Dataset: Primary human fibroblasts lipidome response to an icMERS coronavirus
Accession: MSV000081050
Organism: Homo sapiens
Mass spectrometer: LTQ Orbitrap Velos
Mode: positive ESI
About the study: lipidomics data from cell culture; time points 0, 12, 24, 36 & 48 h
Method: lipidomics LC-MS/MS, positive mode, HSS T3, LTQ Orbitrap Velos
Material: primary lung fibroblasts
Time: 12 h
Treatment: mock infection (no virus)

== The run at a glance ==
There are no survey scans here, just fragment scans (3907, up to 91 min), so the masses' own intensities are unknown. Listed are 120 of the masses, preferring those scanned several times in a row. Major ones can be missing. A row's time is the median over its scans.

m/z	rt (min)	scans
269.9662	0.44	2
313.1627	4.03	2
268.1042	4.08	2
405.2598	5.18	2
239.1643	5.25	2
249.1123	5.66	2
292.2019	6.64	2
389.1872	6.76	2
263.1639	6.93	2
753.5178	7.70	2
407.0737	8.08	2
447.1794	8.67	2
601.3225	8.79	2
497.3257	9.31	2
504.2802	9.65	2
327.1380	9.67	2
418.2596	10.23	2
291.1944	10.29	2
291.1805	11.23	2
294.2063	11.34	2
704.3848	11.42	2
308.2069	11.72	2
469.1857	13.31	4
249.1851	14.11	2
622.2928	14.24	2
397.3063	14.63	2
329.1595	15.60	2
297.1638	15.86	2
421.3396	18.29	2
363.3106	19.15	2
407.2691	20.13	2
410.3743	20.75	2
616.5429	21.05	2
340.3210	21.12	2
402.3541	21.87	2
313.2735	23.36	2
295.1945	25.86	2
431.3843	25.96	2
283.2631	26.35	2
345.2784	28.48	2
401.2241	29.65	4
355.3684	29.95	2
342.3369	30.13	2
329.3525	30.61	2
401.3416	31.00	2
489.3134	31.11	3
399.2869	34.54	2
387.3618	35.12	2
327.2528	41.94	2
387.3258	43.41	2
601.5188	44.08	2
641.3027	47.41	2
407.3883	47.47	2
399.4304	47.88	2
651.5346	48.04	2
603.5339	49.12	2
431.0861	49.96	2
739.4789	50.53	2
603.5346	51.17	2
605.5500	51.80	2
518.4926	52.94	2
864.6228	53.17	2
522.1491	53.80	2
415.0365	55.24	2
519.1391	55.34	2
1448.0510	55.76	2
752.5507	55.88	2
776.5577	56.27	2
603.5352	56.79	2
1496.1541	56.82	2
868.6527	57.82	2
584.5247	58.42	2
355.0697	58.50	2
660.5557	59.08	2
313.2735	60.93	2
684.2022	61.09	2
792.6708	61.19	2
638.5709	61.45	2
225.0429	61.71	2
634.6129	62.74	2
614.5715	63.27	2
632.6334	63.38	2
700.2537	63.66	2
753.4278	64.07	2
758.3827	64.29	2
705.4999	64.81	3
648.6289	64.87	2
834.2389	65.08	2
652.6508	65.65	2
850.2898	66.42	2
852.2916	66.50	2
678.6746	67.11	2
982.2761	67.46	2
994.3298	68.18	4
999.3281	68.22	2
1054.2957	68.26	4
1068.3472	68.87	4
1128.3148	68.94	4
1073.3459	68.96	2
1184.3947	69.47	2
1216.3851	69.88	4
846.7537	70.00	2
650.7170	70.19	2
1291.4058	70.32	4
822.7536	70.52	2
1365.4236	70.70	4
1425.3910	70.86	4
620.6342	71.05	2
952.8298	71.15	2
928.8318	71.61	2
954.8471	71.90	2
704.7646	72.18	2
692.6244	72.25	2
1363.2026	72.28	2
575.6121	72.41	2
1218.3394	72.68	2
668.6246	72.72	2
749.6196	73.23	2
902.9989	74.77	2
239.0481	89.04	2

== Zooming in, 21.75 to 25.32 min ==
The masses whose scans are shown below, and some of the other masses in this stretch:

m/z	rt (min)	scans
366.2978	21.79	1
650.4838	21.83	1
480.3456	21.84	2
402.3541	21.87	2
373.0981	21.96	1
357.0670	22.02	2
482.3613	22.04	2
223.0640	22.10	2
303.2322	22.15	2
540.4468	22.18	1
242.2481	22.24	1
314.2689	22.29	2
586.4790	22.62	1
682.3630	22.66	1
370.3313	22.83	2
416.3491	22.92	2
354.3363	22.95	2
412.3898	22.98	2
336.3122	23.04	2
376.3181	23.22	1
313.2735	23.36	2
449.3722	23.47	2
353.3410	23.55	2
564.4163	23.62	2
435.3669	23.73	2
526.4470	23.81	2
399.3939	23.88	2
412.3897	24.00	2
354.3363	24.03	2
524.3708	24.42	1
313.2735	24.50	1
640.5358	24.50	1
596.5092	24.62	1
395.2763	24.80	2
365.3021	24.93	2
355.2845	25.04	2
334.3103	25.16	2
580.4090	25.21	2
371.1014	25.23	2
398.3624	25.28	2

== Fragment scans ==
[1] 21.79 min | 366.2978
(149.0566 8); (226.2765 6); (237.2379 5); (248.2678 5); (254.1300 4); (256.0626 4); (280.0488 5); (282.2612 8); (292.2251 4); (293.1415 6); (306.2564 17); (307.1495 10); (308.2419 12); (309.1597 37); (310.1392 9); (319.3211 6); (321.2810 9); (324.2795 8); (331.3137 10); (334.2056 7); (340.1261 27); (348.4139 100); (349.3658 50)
The ion is C20H41NNaO3+. Another ion of the same compound would help confirm this. Much of the strong signal is not assigned to this ion.

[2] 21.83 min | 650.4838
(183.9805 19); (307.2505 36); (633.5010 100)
Tentative composition C32H69NNaO10+. Another ion of the same compound would help confirm this. Much of the strong signal is not assigned to this ion.

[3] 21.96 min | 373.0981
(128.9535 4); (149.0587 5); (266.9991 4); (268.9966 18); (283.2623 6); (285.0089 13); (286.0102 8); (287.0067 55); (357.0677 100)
Ranked ion formulas (unconfirmed): C13H17N4O9+, score 0.12. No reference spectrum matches.

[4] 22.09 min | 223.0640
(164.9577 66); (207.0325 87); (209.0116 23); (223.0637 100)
Likely siloxane background ion. (p = 0.95)

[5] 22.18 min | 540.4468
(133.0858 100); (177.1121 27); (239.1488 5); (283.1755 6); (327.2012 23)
Tentatively CCCCCCCCCCCCCCOCCOCCOCCOCCOCCOCCOCCO or a related isomer (C28H58O8, [M+NH4]+). (p = 0.51). Likely class: Organooxygen compounds.
Annotated peaks: m/z 239.1488 C10H23O6+; m/z 283.1755 C12H27O7+; m/z 327.2012 C14H31O8+

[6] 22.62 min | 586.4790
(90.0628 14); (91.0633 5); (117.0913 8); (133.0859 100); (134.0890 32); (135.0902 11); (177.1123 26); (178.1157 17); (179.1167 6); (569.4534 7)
Small ions: 133.0859 C6H13O3+, 117.0913 C6H13O2+. Often a marker: 133.0859 (polyethylene glycol unit); isomers are possible. Formula: undetermined. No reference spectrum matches.

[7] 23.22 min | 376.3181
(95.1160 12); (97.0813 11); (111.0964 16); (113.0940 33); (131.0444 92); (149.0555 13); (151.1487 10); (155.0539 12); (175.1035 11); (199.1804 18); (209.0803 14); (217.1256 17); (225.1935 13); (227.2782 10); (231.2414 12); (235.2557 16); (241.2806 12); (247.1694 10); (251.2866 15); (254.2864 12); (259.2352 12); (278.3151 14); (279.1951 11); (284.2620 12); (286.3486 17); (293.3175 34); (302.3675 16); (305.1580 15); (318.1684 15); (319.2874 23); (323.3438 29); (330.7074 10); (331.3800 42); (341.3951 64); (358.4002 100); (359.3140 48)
The ion is C22H43NNaO2+. Another ion of the same compound would help confirm this.

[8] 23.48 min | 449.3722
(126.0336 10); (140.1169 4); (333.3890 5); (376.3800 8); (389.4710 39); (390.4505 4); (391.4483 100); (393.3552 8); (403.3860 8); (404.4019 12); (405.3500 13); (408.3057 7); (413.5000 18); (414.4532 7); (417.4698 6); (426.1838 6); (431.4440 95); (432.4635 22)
Tentative composition C25H50N2NaO3+. This scan alone may not settle the call. Much of the strong signal is not assigned to this ion.

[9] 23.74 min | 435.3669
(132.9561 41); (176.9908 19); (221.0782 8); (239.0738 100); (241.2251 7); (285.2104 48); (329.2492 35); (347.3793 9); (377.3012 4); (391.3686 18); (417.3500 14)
The ion is C24H51O6+. This scan alone may not settle the call. Much of the strong signal is not assigned to this ion.

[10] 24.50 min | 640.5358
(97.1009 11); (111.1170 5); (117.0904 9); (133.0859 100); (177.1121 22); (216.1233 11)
Tentatively CCCCCCCCCCCCCCCCCCOCCOCCOCCOCCOCCOCCOCCOCCO or a related isomer (C34H70O9, [M+NH4]+). (p = 0.52). Likely class: Organooxygen compounds.
Ranked candidates for C34H70O9 [M+NH4]+: CCCCCCCCCCCCCCCCCCOCCOCCOCCOCCOCCOCCOCCOCCO (38%); not listed (62%)
Annotated peaks: m/z 97.1009 C7H13+; m/z 111.1170 C8H15+; m/z 117.0904 C6H13O2+; m/z 216.1233 C10H18NO4+

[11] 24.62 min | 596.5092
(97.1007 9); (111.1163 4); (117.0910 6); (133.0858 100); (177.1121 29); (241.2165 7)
Tentatively CCCCCCCCCCCCCCCCCCOCCOCCOCCOCCOCCOCCOCCO or a related isomer (C32H66O8, [M+NH4]+). (p = 0.52). Likely class: Organooxygen compounds.
Ranked candidates for C32H66O8 [M+NH4]+: CCCCCCCCCCCCCCCCCCOCCOCCOCCOCCOCCOCCOCCO (39%); not listed (61%)
Annotated peaks: m/z 97.1007 C7H13+; m/z 111.1163 C8H15+; m/z 117.0910 C6H13O2+; m/z 241.2165 C15H29O2+

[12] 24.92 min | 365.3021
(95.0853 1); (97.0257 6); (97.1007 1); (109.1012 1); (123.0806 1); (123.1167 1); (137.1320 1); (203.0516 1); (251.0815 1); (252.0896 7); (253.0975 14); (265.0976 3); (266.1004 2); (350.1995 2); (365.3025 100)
Small ions: 137.1320 C10H17+, 123.1167 C9H15+, 109.1012 C8H13+, 95.0853 C7H11+. Formula: undetermined. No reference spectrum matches.

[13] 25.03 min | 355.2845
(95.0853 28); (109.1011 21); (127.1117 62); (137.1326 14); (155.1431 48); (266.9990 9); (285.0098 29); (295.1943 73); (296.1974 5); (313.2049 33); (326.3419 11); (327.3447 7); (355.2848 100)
Tentative composition C21H39O4+. (p = 0.65).
Annotated peaks: m/z 95.0853 C7H11+; m/z 109.1011 C8H13+; m/z 127.1117 C8H15O+; m/z 137.1326 C10H17+; m/z 155.1431 C10H19O+; m/z 355.2848 C21H39O4+ (precursor)

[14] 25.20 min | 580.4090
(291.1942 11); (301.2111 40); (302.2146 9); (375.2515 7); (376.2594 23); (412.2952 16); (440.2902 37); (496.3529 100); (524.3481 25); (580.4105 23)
Tentative composition C35H54N3O4+. (p = 0.61).
Annotated peaks: m/z 301.2111 C15H29N2O4+; m/z 376.2594 C21H34N3O3+; m/z 412.2952 C25H38N3O2+ loss of C10H16O2; m/z 440.2902 C26H38N3O3+ loss of C9H16O; m/z 496.3529 C30H46N3O3+ loss of C5H8O; m/z 524.3481 C31H46N3O4+ loss of C4H8; m/z 580.4105 C35H54N3O4+ (precursor)

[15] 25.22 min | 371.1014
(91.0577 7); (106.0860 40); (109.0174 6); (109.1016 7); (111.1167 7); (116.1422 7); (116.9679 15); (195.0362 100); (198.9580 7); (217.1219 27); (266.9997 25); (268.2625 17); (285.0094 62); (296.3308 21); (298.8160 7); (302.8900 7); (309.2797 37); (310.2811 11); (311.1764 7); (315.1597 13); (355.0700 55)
Likely siloxane background ion. This scan alone may not settle the call. (p = 0.93)

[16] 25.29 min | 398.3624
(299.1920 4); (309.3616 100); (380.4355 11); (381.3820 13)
Tentative composition C24H48NO3+.

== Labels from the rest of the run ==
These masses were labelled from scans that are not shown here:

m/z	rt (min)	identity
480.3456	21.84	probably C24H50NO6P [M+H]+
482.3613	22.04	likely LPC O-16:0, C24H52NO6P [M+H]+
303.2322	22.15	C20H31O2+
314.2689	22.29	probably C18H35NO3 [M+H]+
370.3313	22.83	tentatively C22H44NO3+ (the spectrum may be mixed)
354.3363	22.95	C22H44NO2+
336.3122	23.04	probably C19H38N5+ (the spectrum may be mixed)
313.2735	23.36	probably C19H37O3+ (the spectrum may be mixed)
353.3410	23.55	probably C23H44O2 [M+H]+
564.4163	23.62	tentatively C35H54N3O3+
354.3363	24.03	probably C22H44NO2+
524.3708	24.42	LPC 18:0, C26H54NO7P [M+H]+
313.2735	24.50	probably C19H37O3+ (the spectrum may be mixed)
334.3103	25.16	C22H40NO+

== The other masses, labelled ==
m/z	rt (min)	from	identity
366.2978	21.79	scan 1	probably C20H41NNaO3+ (the spectrum may be mixed)
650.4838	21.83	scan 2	tentatively C32H69NNaO10+ (the spectrum may be mixed)
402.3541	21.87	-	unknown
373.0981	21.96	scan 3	unknown
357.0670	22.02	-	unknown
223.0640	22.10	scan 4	probably a siloxane background ion
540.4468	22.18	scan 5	tentatively CCCCCCCCCCCCCCOCCOCCOCCOCCOCCOCCOCCO or an isomer, C28H58O8 [M+NH4]+, usually a lab contaminant
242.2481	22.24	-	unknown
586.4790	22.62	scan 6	unknown
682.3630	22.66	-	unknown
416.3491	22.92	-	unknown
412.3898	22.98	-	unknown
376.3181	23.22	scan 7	probably C22H43NNaO2+
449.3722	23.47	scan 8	tentatively C25H50N2NaO3+ (the spectrum may be mixed)
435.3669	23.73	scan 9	probably C24H51O6+ (the spectrum may be mixed)
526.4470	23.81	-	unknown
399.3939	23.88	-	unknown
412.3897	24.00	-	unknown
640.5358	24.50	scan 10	tentatively CCCCCCCCCCCCCCCCCCOCCOCCOCCOCCOCCOCCOCCOCCO or an isomer, C34H70O9 [M+NH4]+, usually a lab contaminant
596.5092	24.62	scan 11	tentatively CCCCCCCCCCCCCCCCCCOCCOCCOCCOCCOCCOCCOCCO or an isomer, C32H66O8 [M+NH4]+, usually a lab contaminant
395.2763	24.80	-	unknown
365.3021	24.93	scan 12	unknown
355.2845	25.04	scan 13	tentatively C21H39O4+
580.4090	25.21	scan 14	tentatively C35H54N3O4+
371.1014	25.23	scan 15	probably a siloxane background ion
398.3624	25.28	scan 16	tentatively C24H48NO3+